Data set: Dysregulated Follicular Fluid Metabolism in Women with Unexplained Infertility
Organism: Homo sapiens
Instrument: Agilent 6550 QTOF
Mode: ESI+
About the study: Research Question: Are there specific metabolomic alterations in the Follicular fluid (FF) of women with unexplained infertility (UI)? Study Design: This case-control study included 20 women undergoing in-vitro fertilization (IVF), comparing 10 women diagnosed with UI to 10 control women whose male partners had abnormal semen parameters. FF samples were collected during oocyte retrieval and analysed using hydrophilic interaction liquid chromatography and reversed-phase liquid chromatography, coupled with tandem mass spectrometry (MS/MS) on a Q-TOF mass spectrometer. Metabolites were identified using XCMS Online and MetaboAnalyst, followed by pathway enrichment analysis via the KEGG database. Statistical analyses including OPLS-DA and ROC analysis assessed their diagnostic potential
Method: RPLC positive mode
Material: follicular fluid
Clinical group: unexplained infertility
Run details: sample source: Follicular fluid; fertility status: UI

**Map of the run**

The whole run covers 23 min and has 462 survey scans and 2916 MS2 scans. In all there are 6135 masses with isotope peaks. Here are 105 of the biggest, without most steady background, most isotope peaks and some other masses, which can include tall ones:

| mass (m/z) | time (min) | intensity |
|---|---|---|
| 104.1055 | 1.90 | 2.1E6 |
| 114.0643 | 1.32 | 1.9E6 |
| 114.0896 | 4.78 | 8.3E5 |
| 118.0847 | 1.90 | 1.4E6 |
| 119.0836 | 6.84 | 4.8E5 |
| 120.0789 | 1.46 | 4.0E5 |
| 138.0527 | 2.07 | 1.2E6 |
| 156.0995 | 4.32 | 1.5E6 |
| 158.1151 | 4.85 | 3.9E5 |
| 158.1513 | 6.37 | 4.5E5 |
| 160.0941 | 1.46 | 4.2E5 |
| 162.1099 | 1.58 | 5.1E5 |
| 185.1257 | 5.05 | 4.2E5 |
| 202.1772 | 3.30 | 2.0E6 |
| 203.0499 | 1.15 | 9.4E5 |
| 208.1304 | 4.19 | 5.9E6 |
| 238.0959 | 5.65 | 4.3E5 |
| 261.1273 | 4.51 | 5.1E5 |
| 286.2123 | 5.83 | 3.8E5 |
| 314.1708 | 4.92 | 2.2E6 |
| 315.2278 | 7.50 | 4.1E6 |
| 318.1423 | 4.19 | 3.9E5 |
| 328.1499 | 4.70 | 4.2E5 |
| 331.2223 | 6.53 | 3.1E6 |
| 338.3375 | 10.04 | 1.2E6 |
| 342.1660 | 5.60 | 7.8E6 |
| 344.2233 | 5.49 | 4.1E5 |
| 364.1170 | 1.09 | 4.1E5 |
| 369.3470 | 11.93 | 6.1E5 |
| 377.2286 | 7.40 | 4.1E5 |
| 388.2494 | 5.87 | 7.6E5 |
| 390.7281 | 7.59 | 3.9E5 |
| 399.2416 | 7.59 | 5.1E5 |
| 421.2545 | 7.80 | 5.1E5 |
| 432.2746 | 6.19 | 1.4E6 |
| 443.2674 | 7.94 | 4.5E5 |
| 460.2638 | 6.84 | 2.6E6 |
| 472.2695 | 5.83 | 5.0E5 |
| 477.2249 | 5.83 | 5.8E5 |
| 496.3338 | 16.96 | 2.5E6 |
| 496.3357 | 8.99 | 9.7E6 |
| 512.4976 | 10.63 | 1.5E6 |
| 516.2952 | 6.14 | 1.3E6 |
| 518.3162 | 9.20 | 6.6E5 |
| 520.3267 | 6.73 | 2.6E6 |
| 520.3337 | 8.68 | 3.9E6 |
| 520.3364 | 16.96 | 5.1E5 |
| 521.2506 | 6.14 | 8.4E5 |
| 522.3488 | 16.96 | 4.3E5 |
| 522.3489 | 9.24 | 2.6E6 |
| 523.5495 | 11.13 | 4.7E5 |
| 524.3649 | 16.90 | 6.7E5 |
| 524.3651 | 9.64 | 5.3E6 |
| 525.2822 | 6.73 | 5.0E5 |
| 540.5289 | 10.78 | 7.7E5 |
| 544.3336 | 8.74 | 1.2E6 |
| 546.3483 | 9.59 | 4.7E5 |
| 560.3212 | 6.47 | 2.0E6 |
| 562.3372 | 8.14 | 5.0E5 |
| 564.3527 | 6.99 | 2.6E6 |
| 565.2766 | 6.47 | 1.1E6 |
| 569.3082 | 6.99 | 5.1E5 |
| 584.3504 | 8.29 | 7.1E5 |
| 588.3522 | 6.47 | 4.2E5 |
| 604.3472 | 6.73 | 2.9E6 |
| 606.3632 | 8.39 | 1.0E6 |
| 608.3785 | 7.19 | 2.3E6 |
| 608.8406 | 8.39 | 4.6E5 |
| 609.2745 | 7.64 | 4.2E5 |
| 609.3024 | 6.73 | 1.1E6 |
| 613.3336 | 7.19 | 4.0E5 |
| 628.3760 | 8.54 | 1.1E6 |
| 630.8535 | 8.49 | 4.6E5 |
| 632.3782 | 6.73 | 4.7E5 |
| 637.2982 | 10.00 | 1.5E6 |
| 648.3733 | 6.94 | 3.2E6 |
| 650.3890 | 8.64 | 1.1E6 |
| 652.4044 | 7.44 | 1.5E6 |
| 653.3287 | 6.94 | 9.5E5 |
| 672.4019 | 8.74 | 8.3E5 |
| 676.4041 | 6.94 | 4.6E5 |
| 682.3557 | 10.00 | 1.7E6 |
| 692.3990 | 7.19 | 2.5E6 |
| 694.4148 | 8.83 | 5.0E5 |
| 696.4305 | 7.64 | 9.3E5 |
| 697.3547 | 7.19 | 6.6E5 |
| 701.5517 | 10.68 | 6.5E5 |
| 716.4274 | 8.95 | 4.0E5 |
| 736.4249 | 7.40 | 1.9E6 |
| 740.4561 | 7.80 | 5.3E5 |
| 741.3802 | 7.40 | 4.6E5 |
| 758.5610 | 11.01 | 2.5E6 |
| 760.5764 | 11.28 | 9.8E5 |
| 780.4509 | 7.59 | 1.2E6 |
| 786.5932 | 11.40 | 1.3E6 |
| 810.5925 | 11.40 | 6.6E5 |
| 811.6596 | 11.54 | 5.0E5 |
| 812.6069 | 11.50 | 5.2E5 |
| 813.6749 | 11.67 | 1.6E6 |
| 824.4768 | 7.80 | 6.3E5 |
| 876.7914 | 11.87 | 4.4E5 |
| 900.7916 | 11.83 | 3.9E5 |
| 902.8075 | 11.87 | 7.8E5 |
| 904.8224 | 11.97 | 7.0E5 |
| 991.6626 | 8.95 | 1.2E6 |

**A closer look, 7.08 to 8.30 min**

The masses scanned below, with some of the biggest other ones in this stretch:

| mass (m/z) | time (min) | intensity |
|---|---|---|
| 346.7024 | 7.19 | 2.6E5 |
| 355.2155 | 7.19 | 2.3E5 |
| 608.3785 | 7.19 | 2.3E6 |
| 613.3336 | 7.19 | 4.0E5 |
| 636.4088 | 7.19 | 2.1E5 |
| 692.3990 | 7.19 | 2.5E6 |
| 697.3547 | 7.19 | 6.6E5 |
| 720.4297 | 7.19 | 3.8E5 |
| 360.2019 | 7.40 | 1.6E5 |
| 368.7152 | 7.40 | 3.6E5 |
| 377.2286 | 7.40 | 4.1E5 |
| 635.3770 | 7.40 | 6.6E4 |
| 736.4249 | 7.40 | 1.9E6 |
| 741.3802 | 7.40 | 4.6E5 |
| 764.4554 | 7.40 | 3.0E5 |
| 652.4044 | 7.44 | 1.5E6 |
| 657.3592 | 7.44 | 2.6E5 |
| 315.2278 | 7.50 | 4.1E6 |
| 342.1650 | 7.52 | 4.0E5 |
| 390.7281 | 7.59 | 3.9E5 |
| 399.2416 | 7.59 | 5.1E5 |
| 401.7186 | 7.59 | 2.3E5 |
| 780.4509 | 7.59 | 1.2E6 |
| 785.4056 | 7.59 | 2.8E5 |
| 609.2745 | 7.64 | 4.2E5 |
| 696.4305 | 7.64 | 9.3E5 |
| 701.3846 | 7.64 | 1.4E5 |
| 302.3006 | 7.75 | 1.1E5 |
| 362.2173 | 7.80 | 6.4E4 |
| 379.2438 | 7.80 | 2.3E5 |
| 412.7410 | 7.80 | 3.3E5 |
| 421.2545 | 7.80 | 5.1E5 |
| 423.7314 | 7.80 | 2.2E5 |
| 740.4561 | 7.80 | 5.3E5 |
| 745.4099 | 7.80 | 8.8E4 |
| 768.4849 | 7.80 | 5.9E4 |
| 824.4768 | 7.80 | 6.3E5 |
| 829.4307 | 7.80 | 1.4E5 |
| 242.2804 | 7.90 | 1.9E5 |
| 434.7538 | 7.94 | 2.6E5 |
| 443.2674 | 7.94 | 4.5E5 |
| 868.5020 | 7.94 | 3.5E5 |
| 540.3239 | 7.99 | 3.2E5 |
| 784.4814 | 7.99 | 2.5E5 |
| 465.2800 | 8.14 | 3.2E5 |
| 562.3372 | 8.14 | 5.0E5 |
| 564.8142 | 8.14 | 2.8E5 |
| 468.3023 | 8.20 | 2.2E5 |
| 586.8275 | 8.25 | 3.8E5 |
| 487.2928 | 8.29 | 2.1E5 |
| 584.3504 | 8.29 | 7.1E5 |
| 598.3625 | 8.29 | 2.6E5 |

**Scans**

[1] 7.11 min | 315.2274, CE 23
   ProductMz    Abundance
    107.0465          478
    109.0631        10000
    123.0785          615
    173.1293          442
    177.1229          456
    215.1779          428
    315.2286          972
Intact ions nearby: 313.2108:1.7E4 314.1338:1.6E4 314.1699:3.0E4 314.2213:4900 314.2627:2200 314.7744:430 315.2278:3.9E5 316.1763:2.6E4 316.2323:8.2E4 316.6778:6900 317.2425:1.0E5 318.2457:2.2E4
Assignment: Candidate ion formulas, none certain: C19H32NaO2+, score 0.45; C16H31N2O4+, score 0.17.

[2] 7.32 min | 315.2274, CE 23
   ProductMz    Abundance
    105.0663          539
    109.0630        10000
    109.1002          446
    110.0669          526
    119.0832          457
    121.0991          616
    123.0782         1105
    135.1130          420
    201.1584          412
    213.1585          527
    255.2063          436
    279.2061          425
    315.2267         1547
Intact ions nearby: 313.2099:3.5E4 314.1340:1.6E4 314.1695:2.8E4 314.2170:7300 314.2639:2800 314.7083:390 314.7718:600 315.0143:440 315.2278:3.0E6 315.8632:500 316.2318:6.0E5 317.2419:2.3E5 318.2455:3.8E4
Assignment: Candidate ion formulas, none certain: C19H32NaO2+, score 0.29; C16H31N2O4+, score 0.12.

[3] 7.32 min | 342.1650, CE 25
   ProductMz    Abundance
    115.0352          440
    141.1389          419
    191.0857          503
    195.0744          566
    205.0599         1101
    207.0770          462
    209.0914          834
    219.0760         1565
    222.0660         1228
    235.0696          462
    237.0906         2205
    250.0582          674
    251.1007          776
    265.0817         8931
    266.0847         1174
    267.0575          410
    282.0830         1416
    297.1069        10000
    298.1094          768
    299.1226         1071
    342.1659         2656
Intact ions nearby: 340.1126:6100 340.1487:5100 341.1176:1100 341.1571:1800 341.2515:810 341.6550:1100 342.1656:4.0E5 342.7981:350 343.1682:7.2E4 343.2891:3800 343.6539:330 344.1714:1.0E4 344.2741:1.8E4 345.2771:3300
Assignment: Candidate ion formulas, none certain: C13H29NO7P+, score 0.40. Mass differences fit C2H7N to 297.1069.

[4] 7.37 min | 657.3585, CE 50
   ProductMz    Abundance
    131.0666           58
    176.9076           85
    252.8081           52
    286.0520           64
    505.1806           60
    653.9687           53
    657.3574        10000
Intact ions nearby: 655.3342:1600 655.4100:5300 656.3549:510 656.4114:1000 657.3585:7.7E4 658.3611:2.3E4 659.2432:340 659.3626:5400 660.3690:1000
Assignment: Best ion formula, uncertain: C28H58NaO15+. Another ion of the same compound would help confirm this.

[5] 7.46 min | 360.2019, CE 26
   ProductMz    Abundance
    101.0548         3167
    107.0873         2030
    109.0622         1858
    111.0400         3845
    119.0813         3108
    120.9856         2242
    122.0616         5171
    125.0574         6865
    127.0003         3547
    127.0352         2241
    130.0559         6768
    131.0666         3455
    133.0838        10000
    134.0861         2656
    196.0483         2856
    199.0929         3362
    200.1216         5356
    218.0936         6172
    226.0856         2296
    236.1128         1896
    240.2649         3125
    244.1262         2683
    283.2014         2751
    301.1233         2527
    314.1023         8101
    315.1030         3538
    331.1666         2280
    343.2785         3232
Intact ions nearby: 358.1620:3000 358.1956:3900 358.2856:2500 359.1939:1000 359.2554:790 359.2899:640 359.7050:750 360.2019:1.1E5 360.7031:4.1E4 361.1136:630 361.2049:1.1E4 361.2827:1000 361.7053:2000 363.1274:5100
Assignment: Likely multiply charged ion. Another ion of the same compound would help confirm this. Estimated probability 0.90.

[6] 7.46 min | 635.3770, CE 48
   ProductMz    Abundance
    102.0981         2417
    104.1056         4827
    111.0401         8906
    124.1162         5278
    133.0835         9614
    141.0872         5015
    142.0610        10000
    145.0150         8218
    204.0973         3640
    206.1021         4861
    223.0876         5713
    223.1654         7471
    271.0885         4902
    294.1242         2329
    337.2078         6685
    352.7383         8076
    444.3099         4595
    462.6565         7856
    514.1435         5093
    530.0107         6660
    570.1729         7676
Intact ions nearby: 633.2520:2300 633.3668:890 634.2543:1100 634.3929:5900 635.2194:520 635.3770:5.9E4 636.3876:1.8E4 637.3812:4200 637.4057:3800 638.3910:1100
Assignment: Comes out with scan 4, and together they fit one molecule, C28H58O15, as [M+Na]+ there and [M+H]+ here. That would make the ion C28H59O15+.

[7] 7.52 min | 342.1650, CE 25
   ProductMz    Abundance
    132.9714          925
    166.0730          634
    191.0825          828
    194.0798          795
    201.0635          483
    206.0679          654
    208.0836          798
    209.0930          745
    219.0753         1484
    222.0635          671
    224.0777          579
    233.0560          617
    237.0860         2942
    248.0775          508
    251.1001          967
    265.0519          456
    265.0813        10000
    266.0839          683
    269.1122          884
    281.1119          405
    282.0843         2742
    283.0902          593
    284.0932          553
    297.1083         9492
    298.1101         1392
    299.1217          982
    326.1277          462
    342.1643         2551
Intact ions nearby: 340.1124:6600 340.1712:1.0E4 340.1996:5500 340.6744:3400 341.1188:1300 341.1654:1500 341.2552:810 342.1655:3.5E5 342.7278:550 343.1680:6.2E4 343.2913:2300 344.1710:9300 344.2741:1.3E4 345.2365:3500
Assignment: Best ion formula, uncertain: C18H25NNaO4+. Another ion of the same compound would help confirm this. Estimated probability 0.61.
Peak assignments:
  194.0798 C10H12NO3+ loss of C8H13NaO
  209.0930 C13H14NaO+ loss of C5H11NO3
  237.0860 C14H14NaO2+ loss of C4H11NO2
  269.1122 C15H18NaO3+ loss of C3H7NO
  281.1119 C16H18NaO3+ loss of C2H7NO
  297.1083 C16H18NaO4+ loss of C2H7N
  299.1217 C16H20NaO4+ loss of C2H5N
  342.1643 C18H25NNaO4+ (precursor)

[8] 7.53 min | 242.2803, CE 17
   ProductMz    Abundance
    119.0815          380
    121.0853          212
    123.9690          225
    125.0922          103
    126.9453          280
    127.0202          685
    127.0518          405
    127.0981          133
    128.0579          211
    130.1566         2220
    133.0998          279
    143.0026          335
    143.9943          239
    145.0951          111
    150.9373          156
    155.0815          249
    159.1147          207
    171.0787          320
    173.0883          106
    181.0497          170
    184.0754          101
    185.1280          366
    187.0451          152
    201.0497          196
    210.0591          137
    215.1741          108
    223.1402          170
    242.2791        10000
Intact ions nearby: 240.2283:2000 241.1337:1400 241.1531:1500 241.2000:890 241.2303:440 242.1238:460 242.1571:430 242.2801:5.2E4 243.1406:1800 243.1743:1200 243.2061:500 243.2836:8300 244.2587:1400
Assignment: Not annotated.

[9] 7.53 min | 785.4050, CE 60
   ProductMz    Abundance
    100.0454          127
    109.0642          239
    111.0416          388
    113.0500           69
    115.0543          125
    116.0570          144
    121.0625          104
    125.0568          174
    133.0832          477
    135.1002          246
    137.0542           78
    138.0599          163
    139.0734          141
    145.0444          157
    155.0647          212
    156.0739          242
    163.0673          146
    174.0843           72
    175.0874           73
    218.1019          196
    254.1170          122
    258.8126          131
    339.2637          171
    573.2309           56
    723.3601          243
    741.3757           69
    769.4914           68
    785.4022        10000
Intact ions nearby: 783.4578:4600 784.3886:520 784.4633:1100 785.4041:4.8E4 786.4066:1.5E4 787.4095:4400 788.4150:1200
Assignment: By mass alone: 135.1002 C6H15O3+, 109.0642 C7H9O+.

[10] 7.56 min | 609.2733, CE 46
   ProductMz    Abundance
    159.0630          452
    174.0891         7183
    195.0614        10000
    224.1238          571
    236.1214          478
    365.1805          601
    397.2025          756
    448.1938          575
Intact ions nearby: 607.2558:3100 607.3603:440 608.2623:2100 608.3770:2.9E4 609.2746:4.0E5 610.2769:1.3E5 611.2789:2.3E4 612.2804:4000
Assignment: Ion formula C33H41N2O9+; adduct and structure open.

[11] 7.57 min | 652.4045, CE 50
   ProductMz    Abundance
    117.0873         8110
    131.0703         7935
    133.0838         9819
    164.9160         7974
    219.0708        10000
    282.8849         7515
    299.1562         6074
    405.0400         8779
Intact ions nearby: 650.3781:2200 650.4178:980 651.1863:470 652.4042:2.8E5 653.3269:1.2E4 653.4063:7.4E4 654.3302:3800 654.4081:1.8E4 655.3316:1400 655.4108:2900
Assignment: This mass peaks at the same time as that of scan 4, and the two masses fit one molecule, C28H58O15, as [M+Na]+ there and [M+NH4]+ here. So this ion is probably C28H62NO15+.

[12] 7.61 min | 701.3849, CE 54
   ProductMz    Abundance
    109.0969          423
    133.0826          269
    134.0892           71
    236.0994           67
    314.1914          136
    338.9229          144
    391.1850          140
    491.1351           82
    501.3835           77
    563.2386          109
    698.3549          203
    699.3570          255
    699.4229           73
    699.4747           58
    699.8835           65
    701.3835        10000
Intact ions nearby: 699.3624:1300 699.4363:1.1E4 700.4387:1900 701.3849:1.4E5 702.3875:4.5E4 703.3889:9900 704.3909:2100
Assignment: Best ion formula, uncertain: C30H62NaO16+. Another ion of the same compound would help confirm this.

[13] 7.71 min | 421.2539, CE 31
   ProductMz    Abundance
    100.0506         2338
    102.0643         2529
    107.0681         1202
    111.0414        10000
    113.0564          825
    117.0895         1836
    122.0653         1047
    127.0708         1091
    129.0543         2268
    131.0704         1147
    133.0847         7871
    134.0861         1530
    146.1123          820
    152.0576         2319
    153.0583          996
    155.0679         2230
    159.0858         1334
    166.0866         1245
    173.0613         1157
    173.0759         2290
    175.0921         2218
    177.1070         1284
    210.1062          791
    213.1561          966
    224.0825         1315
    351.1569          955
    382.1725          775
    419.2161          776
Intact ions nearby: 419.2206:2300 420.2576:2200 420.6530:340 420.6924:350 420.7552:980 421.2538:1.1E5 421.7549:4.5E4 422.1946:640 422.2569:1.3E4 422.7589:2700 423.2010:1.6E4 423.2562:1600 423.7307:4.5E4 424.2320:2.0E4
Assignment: Likely multiply charged ion. Another ion of the same compound would help confirm this. Estimated probability 0.90.

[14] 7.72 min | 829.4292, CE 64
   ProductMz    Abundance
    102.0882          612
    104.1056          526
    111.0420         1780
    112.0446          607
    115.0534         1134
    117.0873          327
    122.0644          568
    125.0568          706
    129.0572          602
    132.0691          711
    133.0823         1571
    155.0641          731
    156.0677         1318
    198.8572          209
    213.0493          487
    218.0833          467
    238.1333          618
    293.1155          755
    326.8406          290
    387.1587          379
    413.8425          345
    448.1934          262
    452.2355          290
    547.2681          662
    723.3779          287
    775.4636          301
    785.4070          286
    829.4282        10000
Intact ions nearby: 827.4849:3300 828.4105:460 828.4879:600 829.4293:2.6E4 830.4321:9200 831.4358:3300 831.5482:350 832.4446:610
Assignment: By mass alone: 115.0534 C9H7+, 104.1056 C5H14NO+. Often a marker: 104.1056 (choline); isomers are possible.

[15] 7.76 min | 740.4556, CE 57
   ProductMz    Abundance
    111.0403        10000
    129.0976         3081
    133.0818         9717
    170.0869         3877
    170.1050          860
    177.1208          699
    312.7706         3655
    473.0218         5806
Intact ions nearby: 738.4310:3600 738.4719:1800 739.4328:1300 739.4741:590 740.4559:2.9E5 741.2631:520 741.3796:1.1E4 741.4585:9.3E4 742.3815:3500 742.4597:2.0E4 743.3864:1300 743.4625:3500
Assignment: Best ion formula, uncertain: C32H70NO17+. This scan alone may not settle the call. Much of the strong signal is not assigned to this ion.

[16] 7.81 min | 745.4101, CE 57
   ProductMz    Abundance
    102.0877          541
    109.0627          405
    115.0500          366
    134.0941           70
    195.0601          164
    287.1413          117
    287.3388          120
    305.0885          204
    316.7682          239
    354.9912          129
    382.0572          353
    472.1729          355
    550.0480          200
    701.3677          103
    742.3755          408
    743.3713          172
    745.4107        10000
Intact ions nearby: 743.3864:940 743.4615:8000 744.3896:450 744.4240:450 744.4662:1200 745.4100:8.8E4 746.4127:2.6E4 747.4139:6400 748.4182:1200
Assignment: Best ion formula, uncertain: C32H66NaO17+. Another ion of the same compound would help confirm this.

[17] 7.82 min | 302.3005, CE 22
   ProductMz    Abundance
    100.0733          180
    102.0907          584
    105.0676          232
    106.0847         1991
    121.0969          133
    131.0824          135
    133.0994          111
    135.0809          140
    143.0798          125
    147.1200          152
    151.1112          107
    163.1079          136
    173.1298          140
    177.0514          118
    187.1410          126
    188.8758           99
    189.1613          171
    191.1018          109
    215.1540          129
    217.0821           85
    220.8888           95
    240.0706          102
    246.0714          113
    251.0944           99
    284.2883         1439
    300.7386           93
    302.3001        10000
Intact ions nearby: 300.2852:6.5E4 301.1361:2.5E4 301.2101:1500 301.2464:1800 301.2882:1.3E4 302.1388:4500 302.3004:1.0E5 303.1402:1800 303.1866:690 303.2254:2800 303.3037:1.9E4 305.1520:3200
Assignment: By mass alone: 102.0907 C5H12NO+.

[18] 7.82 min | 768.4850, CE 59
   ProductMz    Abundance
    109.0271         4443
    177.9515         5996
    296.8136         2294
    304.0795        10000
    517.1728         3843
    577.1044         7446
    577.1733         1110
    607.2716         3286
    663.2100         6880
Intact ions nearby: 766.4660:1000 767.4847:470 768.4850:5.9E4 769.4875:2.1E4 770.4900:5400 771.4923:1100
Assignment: Best ion formula, uncertain: C41H70NO12+. Much of the strong signal is not assigned to this ion.

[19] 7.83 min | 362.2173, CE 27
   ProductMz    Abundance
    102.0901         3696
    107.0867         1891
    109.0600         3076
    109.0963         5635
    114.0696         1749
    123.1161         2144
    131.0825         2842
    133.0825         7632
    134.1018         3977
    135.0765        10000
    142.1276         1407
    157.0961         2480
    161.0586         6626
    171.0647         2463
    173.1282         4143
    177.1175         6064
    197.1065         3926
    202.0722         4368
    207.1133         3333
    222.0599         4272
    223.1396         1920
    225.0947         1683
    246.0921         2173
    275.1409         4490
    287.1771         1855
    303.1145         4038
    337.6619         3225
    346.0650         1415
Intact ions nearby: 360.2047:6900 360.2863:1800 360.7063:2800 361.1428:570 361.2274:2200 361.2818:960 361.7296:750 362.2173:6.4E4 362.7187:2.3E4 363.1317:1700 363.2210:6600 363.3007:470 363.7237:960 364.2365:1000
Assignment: Likely multiply charged ion. Another ion of the same compound would help confirm this. Estimated probability 0.90.

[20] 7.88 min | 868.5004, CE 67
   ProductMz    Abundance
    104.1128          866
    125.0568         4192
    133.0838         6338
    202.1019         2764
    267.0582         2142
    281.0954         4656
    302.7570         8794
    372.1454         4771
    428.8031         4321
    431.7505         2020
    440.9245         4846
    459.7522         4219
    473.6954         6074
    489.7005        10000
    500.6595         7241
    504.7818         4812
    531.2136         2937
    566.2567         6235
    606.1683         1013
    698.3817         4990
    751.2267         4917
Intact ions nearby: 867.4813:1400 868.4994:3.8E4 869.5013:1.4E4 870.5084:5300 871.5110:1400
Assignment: Best ion formula, uncertain: C45H74NO15+. Much of the strong signal is not assigned to this ion.

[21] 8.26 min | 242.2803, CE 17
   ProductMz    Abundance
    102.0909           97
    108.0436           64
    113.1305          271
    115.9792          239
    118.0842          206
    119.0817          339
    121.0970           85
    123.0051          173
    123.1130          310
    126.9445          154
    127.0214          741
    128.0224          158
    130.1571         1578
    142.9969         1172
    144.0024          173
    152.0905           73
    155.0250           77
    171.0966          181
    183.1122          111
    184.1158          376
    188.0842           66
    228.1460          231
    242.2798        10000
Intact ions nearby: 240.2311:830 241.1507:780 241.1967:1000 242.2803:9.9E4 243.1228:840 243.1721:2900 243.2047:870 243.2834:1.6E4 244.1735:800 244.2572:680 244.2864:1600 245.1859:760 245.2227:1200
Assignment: By mass alone: 130.1571 C8H20N+.

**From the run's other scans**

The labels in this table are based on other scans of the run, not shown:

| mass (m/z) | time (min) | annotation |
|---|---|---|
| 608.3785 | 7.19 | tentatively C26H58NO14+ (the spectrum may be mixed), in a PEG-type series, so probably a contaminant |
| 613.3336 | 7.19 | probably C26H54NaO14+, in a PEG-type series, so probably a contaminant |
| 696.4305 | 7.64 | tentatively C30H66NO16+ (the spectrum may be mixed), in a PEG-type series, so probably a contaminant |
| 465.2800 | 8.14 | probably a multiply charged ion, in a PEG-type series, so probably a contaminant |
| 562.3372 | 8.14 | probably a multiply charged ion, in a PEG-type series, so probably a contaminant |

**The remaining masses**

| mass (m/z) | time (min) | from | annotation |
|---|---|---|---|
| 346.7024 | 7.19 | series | probably a PEG-type polymer or detergent, one of a series 44.026 Da apart in neutral mass |
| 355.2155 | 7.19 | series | probably a PEG-type polymer or detergent, one of a series 44.026 Da apart in neutral mass |
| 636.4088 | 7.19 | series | probably a PEG-type polymer or detergent, one of a series 44.026 Da apart in neutral mass |
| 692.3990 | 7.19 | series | probably a PEG-type polymer or detergent, one of a series 44.026 Da apart in neutral mass |
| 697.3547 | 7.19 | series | probably a PEG-type polymer or detergent, one of a series 44.026 Da apart in neutral mass |
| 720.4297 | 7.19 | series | probably a PEG-type polymer or detergent, one of a series 44.026 Da apart in neutral mass |
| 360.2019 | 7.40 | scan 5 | probably a multiply charged ion, in a PEG-type series, so probably a contaminant |
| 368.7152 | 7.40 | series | probably a PEG-type polymer or detergent, one of a series 44.026 Da apart in neutral mass |
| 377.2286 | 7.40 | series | probably a PEG-type polymer or detergent, one of a series 44.026 Da apart in neutral mass |
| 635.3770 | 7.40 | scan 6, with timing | probably [M+H]+ of the molecule that gives 657.3592 (tentatively C28H58O15), in a PEG-type series, so probably a contaminant |
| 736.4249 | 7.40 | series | probably a PEG-type polymer or detergent, one of a series 44.026 Da apart in neutral mass |
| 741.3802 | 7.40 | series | probably a PEG-type polymer or detergent, one of a series 44.026 Da apart in neutral mass |
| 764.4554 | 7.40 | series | probably a PEG-type polymer or detergent, one of a series 44.026 Da apart in neutral mass |
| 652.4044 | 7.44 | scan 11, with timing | probably [M+NH4]+ of the molecule that gives 657.3592 (tentatively C28H58O15), in a PEG-type series, so probably a contaminant |
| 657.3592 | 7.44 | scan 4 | tentatively C28H58NaO15+, which with 635.3770 and 652.4044 fits [M+Na]+ of C28H58O15, in a PEG-type series, so probably a contaminant |
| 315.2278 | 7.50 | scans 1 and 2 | unlabelled |
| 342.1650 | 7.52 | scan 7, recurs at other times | tentatively C18H25NNaO4+ (perhaps background, or a peak's tail) |
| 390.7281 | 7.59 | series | probably a PEG-type polymer or detergent, one of a series 44.026 Da apart in neutral mass |
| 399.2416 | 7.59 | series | probably a PEG-type polymer or detergent, one of a series 44.026 Da apart in neutral mass |
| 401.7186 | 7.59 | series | probably a PEG-type polymer or detergent, one of a series 44.026 Da apart in neutral mass |
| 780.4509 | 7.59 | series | probably a PEG-type polymer or detergent, one of a series 44.026 Da apart in neutral mass |
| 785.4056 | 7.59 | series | probably a PEG-type polymer or detergent, one of a series 44.026 Da apart in neutral mass |
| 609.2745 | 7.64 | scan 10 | probably C33H41N2O9+ |
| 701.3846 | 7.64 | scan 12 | tentatively C30H62NaO16+, in a PEG-type series, so probably a contaminant |
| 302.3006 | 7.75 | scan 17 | unlabelled |
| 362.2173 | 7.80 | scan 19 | probably a multiply charged ion, in a PEG-type series, so probably a contaminant |
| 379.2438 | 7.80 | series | probably a PEG-type polymer or detergent, one of a series 44.026 Da apart in neutral mass |
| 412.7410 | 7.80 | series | probably a PEG-type polymer or detergent, one of a series 44.026 Da apart in neutral mass |
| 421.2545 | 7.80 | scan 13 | probably a multiply charged ion, in a PEG-type series, so probably a contaminant |
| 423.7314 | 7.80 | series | probably a PEG-type polymer or detergent, one of a series 44.026 Da apart in neutral mass |
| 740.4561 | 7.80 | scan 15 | tentatively C32H70NO17+ (the spectrum may be mixed), in a PEG-type series, so probably a contaminant |
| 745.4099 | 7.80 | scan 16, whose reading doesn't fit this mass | probably a PEG-type polymer or detergent, one of a series 44.026 Da apart in neutral mass |
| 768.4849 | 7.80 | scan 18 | tentatively C41H70NO12+ (the spectrum may be mixed), in a PEG-type series, so probably a contaminant |
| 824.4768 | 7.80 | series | probably a PEG-type polymer or detergent, one of a series 44.026 Da apart in neutral mass |
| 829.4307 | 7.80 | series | probably a PEG-type polymer or detergent, one of a series 44.026 Da apart in neutral mass |
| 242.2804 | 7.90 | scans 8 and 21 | unlabelled |
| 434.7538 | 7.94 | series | probably a PEG-type polymer or detergent, one of a series 44.026 Da apart in neutral mass |
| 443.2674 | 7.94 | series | probably a PEG-type polymer or detergent, one of a series 44.026 Da apart in neutral mass |
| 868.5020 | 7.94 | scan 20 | tentatively C45H74NO15+ (the spectrum may be mixed), in a PEG-type series, so probably a contaminant |
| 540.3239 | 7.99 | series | probably a PEG-type polymer or detergent, one of a series 44.026 Da apart in neutral mass |
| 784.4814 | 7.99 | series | probably a PEG-type polymer or detergent, one of a series 44.026 Da apart in neutral mass |
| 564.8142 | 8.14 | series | probably a PEG-type polymer or detergent, one of a series 44.026 Da apart in neutral mass |
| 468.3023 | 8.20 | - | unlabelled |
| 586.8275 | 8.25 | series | probably a PEG-type polymer or detergent, one of a series 44.026 Da apart in neutral mass |
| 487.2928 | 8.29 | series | probably a PEG-type polymer or detergent, one of a series 44.026 Da apart in neutral mass |
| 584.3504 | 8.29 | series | probably a PEG-type polymer or detergent, one of a series 44.026 Da apart in neutral mass |
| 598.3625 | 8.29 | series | probably a PEG-type polymer or detergent, one of a series 44.026 Da apart in neutral mass |

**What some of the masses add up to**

- At 7.44 min, 3 masses probably come from one molecule, C28H58O15, in a PEG-type series, so probably a contaminant: 657.3592 [M+Na]+, 635.3770 [M+H]+ and 652.4044 [M+NH4]+.